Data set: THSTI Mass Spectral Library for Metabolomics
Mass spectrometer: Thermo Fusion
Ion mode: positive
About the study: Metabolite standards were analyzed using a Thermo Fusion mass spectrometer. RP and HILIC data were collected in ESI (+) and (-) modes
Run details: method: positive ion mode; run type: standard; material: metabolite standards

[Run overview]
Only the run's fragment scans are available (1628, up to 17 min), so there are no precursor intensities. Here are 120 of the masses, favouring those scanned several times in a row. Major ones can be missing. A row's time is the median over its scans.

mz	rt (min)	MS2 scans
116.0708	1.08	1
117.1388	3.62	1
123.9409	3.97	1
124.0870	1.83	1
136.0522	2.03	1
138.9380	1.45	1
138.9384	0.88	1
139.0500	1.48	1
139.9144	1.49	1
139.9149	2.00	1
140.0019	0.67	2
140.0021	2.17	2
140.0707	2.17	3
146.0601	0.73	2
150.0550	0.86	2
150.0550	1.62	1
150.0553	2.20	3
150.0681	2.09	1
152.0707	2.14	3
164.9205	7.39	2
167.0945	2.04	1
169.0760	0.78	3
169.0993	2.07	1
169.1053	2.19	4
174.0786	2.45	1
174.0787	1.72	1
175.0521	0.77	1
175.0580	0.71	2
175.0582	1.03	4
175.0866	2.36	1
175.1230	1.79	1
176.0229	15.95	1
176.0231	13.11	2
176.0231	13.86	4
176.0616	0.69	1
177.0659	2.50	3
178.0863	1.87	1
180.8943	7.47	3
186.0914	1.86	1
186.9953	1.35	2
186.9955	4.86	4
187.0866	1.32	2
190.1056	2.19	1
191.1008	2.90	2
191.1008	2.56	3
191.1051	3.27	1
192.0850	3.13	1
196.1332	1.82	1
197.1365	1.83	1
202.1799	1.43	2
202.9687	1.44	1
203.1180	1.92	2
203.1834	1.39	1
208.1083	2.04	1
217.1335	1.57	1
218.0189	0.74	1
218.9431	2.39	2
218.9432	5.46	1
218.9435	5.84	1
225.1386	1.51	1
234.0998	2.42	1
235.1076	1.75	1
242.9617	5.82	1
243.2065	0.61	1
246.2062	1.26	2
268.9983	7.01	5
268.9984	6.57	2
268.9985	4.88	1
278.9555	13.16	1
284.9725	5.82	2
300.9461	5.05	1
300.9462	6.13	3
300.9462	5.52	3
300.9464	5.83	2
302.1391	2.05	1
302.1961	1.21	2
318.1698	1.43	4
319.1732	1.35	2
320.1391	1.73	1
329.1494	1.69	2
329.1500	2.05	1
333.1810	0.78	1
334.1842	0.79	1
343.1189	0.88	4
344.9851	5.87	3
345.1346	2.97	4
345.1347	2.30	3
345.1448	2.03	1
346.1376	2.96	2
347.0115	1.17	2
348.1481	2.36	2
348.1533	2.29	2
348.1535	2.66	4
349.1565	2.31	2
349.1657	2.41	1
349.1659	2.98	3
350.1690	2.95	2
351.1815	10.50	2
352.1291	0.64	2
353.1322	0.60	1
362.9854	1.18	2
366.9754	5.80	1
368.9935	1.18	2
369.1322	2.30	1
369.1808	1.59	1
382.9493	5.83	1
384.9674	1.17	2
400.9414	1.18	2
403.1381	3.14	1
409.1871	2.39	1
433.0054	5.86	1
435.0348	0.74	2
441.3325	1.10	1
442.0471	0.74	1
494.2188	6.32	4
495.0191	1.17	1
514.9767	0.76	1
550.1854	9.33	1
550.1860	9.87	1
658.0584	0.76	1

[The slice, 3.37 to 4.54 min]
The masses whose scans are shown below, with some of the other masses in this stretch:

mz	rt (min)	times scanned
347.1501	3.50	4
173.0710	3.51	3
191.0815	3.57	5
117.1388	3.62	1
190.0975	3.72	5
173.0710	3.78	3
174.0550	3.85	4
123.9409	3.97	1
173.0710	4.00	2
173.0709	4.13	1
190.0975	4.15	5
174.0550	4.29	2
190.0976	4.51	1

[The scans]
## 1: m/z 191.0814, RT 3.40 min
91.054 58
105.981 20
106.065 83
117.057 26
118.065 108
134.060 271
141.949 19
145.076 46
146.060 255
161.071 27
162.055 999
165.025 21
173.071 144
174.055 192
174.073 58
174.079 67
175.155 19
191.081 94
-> C10H11N2O2+; most likely C10H10N2O2 as [M+H]+. No structure assigned.
Annotated peaks:
  191.081 precursor
  174.055 C10H8NO2+
  173.071 C10H9N2O+
  162.055 C9H8NO2+
  146.060 C9H8NO+
  145.076 C9H9N2+
  134.060 C8H8NO+
  118.065 C8H8N+
  106.065 C7H8N+
  91.054 C7H7+

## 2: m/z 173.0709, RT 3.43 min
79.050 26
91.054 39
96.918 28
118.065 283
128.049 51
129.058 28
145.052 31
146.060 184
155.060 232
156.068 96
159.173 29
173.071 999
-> Ion formula C10H9N2O+; adduct and structure open.
Annotated peaks:
  173.071 precursor
  156.068 C10H8N2+•
  155.060 C10H7N2+
  146.060 C9H8NO+
  145.052 C9H7NO+•
  128.049 C9H6N+
  118.065 C8H8N+
  91.054 C7H7+

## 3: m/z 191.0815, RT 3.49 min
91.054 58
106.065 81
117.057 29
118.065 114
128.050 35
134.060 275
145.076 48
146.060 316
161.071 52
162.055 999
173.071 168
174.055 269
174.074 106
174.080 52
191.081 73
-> C10H11N2O2+; most likely C10H10N2O2 as [M+H]+. No structure assigned.
Annotated peaks:
  191.081 precursor
  174.055 C10H8NO2+
  173.071 C10H9N2O+
  162.055 C9H8NO2+
  161.071 C9H9N2O+
  146.060 C9H8NO+
  145.076 C9H9N2+
  134.060 C8H8NO+
  118.065 C8H8N+
  106.065 C7H8N+
  91.054 C7H7+

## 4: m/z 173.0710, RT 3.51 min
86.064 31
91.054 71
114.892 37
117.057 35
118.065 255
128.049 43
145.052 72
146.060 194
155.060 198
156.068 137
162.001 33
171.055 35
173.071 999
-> Ion formula C10H9N2O+; adduct and structure open.
Annotated peaks:
  173.071 precursor
  156.068 C10H8N2+•
  155.060 C10H7N2+
  146.060 C9H8NO+
  145.052 C9H7NO+•
  128.049 C9H6N+
  118.065 C8H8N+
  117.057 C8H7N+•
  91.054 C7H7+

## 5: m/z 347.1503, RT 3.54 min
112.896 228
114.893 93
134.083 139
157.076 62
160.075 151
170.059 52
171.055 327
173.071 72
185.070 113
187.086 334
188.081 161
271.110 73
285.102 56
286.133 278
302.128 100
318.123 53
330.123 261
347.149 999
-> C20H19N4O2+; most likely C20H18N4O2 as [M+H]+. No structure assigned.
Annotated peaks:
  347.149 precursor
  330.123 C20H16N3O2+
  318.123 C19H16N3O2+
  302.128 C19H16N3O+
  286.133 C19H16N3+
  285.102 C19H13N2O+
  271.110 C18H13N3+•
  188.081 C10H10N3O+
  187.086 C11H11N2O+
  185.070 C11H9N2O+
  173.071 C10H9N2O+
  171.055 C10H7N2O+
  170.059 C11H8NO+
  160.075 C10H10NO+
  157.076 C10H9N2+
  134.083 C8H10N2+•

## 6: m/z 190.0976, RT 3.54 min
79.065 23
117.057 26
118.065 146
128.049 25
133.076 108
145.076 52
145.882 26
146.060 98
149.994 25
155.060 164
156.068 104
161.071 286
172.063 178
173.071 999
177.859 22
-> C10H12N3O+; most likely C10H11N3O as [M+H]+. No structure assigned.
Annotated peaks:
  173.071 C10H9N2O+
  172.063 C10H8N2O+•
  161.071 C9H9N2O+
  156.068 C10H8N2+•
  155.060 C10H7N2+
  146.060 C9H8NO+
  145.076 C9H9N2+
  133.076 C8H9N2+
  118.065 C8H8N+

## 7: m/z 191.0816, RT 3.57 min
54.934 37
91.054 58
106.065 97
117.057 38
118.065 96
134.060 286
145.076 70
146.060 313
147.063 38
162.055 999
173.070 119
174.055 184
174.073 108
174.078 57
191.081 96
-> C10H11N2O2+; most likely C10H10N2O2 as [M+H]+. No structure assigned.
Annotated peaks:
  191.081 precursor
  174.055 C10H8NO2+
  173.070 C10H9N2O+
  162.055 C9H8NO2+
  146.060 C9H8NO+
  145.076 C9H9N2+
  134.060 C8H8NO+
  118.065 C8H8N+
  106.065 C7H8N+
  91.054 C7H7+

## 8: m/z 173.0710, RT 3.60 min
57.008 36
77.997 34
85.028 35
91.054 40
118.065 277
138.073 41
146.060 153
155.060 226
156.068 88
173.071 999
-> Ion formula C10H9N2O+; adduct and structure open.
Annotated peaks:
  173.071 precursor
  156.068 C10H8N2+•
  155.060 C10H7N2+
  146.060 C9H8NO+
  118.065 C8H8N+
  91.054 C7H7+
  77.997 C4NO+

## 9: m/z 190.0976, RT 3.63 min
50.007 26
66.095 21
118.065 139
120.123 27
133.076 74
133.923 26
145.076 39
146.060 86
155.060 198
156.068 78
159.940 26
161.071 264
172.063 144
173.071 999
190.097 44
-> C10H12N3O+; most likely C10H11N3O as [M+H]+. No structure assigned.
Annotated peaks:
  190.097 precursor
  173.071 C10H9N2O+
  172.063 C10H8N2O+•
  161.071 C9H9N2O+
  155.060 C10H7N2+
  146.060 C9H8NO+
  133.076 C8H9N2+
  118.065 C8H8N+

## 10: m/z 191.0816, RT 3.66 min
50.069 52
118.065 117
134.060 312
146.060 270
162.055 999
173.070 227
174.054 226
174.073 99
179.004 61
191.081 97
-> C10H11N2O2+; most likely C10H10N2O2 as [M+H]+. No structure assigned.
Annotated peaks:
  191.081 precursor
  174.054 C10H8NO2+
  173.070 C10H9N2O+
  162.055 C9H8NO2+
  146.060 C9H8NO+
  134.060 C8H8NO+
  118.065 C8H8N+

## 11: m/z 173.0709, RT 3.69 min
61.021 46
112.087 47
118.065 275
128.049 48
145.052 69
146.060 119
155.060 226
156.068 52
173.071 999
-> Ion formula C10H9N2O+; adduct and structure open.
Annotated peaks:
  173.071 precursor
  156.068 C10H8N2+•
  155.060 C10H7N2+
  146.060 C9H8NO+
  145.052 C9H7NO+•
  128.049 C9H6N+
  118.065 C8H8N+

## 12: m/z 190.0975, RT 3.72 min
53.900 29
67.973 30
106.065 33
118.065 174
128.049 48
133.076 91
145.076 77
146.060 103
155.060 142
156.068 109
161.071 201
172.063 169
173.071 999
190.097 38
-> C10H12N3O+; most likely C10H11N3O as [M+H]+. No structure assigned.
Annotated peaks:
  190.097 precursor
  173.071 C10H9N2O+
  172.063 C10H8N2O+•
  161.071 C9H9N2O+
  156.068 C10H8N2+•
  155.060 C10H7N2+
  146.060 C9H8NO+
  145.076 C9H9N2+
  133.076 C8H9N2+
  128.049 C9H6N+
  118.065 C8H8N+

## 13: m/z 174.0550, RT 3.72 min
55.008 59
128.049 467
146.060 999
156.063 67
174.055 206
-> C10H8NO2+; most likely C10H7NO2 as [M+H]+. No structure assigned.
Structure candidates for C10H7NO2 [M+H]+, most likely first:
  2-quinolinecarboxylic acid, O=C(O)c1ccc2ccccc2n1, p=0.41
  Quinoline-3-carboxylic acid, O=C(O)c1cnc2ccccc2c1, p=0.11
  N-Phenylmaleimide, O=C1C=CC(=O)N1c1ccccc1, p=0.05
  none of these, p=0.43
Annotated peaks:
  174.055 precursor
  146.060 C9H8NO+
  128.049 C9H6N+

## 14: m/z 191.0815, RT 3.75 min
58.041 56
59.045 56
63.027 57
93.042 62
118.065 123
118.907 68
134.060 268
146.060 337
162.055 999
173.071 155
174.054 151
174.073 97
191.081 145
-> C10H11N2O2+; most likely C10H10N2O2 as [M+H]+. No structure assigned.
Annotated peaks:
  191.081 precursor
  174.054 C10H8NO2+
  173.071 C10H9N2O+
  162.055 C9H8NO2+
  146.060 C9H8NO+
  134.060 C8H8NO+
  118.065 C8H8N+

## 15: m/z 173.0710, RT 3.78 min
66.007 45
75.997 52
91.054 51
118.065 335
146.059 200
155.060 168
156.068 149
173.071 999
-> Ion formula C10H9N2O+; adduct and structure open.
Annotated peaks:
  173.071 precursor
  156.068 C10H8N2+•
  155.060 C10H7N2+
  146.059 C9H8NO+
  118.065 C8H8N+
  91.054 C7H7+

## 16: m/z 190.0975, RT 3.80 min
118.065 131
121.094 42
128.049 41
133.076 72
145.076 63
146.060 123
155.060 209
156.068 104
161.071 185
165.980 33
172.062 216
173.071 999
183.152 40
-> C10H12N3O+; most likely C10H11N3O as [M+H]+. No structure assigned.
Annotated peaks:
  173.071 C10H9N2O+
  172.062 C10H8N2O+•
  161.071 C9H9N2O+
  156.068 C10H8N2+•
  155.060 C10H7N2+
  146.060 C9H8NO+
  145.076 C9H9N2+
  133.076 C8H9N2+
  128.049 C9H6N+
  118.065 C8H8N+

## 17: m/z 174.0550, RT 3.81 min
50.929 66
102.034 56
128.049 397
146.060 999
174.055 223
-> C10H8NO2+; most likely C10H7NO2 as [M+H]+. No structure assigned.
Structure candidates for C10H7NO2 [M+H]+, most likely first:
  2-quinolinecarboxylic acid, O=C(O)c1ccc2ccccc2n1, p=0.38
  Quinoline-3-carboxylic acid, O=C(O)c1cnc2ccccc2c1, p=0.09
  N-Phenylmaleimide, O=C1C=CC(=O)N1c1ccccc1, p=0.04
  none of these, p=0.49
Annotated peaks:
  174.055 precursor
  146.060 C9H8NO+
  128.049 C9H6N+
  102.034 C7H4N+

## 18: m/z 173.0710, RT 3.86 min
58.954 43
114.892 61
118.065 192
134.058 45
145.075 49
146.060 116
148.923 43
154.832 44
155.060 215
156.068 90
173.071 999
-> C10H9N2O+; most likely C10H8N2O as [M+H]+. No structure assigned.
Annotated peaks:
  173.071 precursor
  156.068 C10H8N2+•
  155.060 C10H7N2+
  146.060 C9H8NO+
  145.075 C9H9N2+
  118.065 C8H8N+

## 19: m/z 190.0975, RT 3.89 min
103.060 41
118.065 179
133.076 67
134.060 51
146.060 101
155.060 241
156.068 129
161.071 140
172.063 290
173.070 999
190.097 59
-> C10H12N3O+; most likely C10H11N3O as [M+H]+. No structure assigned.
Annotated peaks:
  190.097 precursor
  173.070 C10H9N2O+
  172.063 C10H8N2O+•
  161.071 C9H9N2O+
  156.068 C10H8N2+•
  155.060 C10H7N2+
  146.060 C9H8NO+
  134.060 C8H8NO+
  133.076 C8H9N2+
  118.065 C8H8N+

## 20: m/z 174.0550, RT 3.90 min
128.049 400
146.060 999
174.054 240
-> C10H8NO2+; most likely C10H7NO2 as [M+H]+. No structure assigned.
Structure candidates for C10H7NO2 [M+H]+, most likely first:
  2-quinolinecarboxylic acid, O=C(O)c1ccc2ccccc2n1, p=0.47
  none of these, p=0.53
Annotated peaks:
  174.054 precursor
  146.060 C9H8NO+
  128.049 C9H6N+

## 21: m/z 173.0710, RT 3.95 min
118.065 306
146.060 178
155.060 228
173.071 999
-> C10H9N2O+; most likely C10H8N2O as [M+H]+. No structure assigned.
Structure candidates for C10H8N2O [M+H]+, most likely first:
  2-pyrimidin-4-ylphenol, Oc1ccccc1-c1ccncn1 (in silico), p=0.07
  5-pyridin-2-yl-1H-pyridin-2-one, O=c1ccc(-c2ccccn2)c[nH]1, p=0.03
  none of these, p=0.90
Annotated peaks:
  173.071 precursor
  155.060 C10H7N2+
  146.060 C9H8NO+
  118.065 C8H8N+

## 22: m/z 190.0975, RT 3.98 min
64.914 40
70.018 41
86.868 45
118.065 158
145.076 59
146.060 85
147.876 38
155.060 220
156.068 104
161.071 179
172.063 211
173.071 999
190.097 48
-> C10H12N3O+; most likely C10H11N3O as [M+H]+. No structure assigned.
Annotated peaks:
  190.097 precursor
  173.071 C10H9N2O+
  172.063 C10H8N2O+•
  161.071 C9H9N2O+
  156.068 C10H8N2+•
  155.060 C10H7N2+
  146.060 C9H8NO+
  145.076 C9H9N2+
  118.065 C8H8N+

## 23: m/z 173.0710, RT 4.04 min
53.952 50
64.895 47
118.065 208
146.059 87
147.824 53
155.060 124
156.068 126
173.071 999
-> Ion formula C10H9N2O+; adduct and structure open.
Annotated peaks:
  173.071 precursor
  156.068 C10H8N2+•
  155.060 C10H7N2+
  146.059 C9H8NO+
  118.065 C8H8N+

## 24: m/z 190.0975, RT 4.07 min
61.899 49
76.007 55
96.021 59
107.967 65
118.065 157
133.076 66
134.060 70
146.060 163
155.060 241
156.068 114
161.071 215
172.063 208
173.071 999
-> C10H12N3O+; most likely C10H11N3O as [M+H]+. No structure assigned.
Annotated peaks:
  173.071 C10H9N2O+
  172.063 C10H8N2O+•
  161.071 C9H9N2O+
  156.068 C10H8N2+•
  155.060 C10H7N2+
  146.060 C9H8NO+
  134.060 C8H8NO+
  133.076 C8H9N2+
  118.065 C8H8N+

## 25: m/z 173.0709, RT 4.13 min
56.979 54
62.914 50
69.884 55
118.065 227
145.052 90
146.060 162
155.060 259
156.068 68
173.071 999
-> Ion formula C10H9N2O+; adduct and structure open.
Annotated peaks:
  173.071 precursor
  156.068 C10H8N2+•
  155.060 C10H7N2+
  146.060 C9H8NO+
  145.052 C9H7NO+•
  118.065 C8H8N+

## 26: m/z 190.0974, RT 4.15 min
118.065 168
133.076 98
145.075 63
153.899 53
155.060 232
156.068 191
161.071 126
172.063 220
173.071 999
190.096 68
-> C10H12N3O+; most likely C10H11N3O as [M+H]+. No structure assigned.
Annotated peaks:
  190.096 precursor
  173.071 C10H9N2O+
  172.063 C10H8N2O+•
  161.071 C9H9N2O+
  156.068 C10H8N2+•
  155.060 C10H7N2+
  133.076 C8H9N2+
  118.065 C8H8N+

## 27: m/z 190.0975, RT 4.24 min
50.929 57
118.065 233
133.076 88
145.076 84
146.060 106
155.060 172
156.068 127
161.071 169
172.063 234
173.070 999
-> C10H12N3O+; most likely C10H11N3O as [M+H]+. No structure assigned.
Annotated peaks:
  173.070 C10H9N2O+
  172.063 C10H8N2O+•
  161.071 C9H9N2O+
  156.068 C10H8N2+•
  155.060 C10H7N2+
  146.060 C9H8NO+
  145.076 C9H9N2+
  133.076 C8H9N2+
  118.065 C8H8N+

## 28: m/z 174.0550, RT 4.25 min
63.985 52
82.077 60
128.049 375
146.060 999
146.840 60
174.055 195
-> C10H8NO2+; most likely C10H7NO2 as [M+H]+. No structure assigned.
Structure candidates for C10H7NO2 [M+H]+, most likely first:
  2-quinolinecarboxylic acid, O=C(O)c1ccc2ccccc2n1, p=0.41
  Quinoline-3-carboxylic acid, O=C(O)c1cnc2ccccc2c1, p=0.18
  N-Phenylmaleimide, O=C1C=CC(=O)N1c1ccccc1, p=0.05
  none of these, p=0.36
Annotated peaks:
  174.055 precursor
  146.060 C9H8NO+
  128.049 C9H6N+

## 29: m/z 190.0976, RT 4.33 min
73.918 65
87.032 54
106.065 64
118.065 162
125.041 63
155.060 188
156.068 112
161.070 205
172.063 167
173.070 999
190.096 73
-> C10H12N3O+; most likely C10H11N3O as [M+H]+. No structure assigned.
Annotated peaks:
  190.096 precursor
  173.070 C10H9N2O+
  172.063 C10H8N2O+•
  161.070 C9H9N2O+
  156.068 C10H8N2+•
  155.060 C10H7N2+
  118.065 C8H8N+
  106.065 C7H8N+

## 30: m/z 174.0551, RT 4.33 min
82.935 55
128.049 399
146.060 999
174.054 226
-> C10H8NO2+; most likely C10H7NO2 as [M+H]+. No structure assigned.
Structure candidates for C10H7NO2 [M+H]+, most likely first:
  2-quinolinecarboxylic acid, O=C(O)c1ccc2ccccc2n1, p=0.41
  N-Phenylmaleimide, O=C1C=CC(=O)N1c1ccccc1, p=0.10
  Quinoline-3-carboxylic acid, O=C(O)c1cnc2ccccc2c1, p=0.09
  none of these, p=0.40
Annotated peaks:
  174.054 precursor
  146.060 C9H8NO+
  128.049 C9H6N+

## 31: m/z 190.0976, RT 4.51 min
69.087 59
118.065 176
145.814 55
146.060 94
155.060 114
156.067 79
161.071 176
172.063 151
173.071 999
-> C10H12N3O+; most likely C10H11N3O as [M+H]+. No structure assigned.
Annotated peaks:
  173.071 C10H9N2O+
  172.063 C10H8N2O+•
  161.071 C9H9N2O+
  155.060 C10H7N2+
  146.060 C9H8NO+
  118.065 C8H8N+

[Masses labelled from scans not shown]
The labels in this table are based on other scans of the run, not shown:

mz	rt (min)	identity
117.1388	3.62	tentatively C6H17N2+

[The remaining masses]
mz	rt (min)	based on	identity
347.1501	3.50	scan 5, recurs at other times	probably C20H18N4O2 [M+H]+ (perhaps background, or a peak's tail)
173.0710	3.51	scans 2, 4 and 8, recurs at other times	C10H9N2O+ (perhaps background, or a peak's tail)
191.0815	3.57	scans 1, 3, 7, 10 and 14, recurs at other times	probably C10H10N2O2 [M+H]+ (perhaps background, or a peak's tail)
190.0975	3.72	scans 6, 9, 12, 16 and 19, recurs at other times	probably C10H11N3O [M+H]+ (perhaps background, or a peak's tail)
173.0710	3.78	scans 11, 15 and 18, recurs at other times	probably C10H8N2O [M+H]+ (perhaps background, or a peak's tail)
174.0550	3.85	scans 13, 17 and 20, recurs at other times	probably C10H7NO2 [M+H]+ (perhaps background, or a peak's tail)
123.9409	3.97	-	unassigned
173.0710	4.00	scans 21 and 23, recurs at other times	probably C10H8N2O [M+H]+ (perhaps background, or a peak's tail)
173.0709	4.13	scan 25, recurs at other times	C10H9N2O+ (perhaps background, or a peak's tail)
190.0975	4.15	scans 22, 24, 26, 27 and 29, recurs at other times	probably C10H11N3O [M+H]+ (perhaps background, or a peak's tail)
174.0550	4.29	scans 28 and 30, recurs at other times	probably C10H7NO2 [M+H]+ (perhaps background, or a peak's tail)
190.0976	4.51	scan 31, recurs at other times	probably C10H11N3O [M+H]+ (perhaps background, or a peak's tail)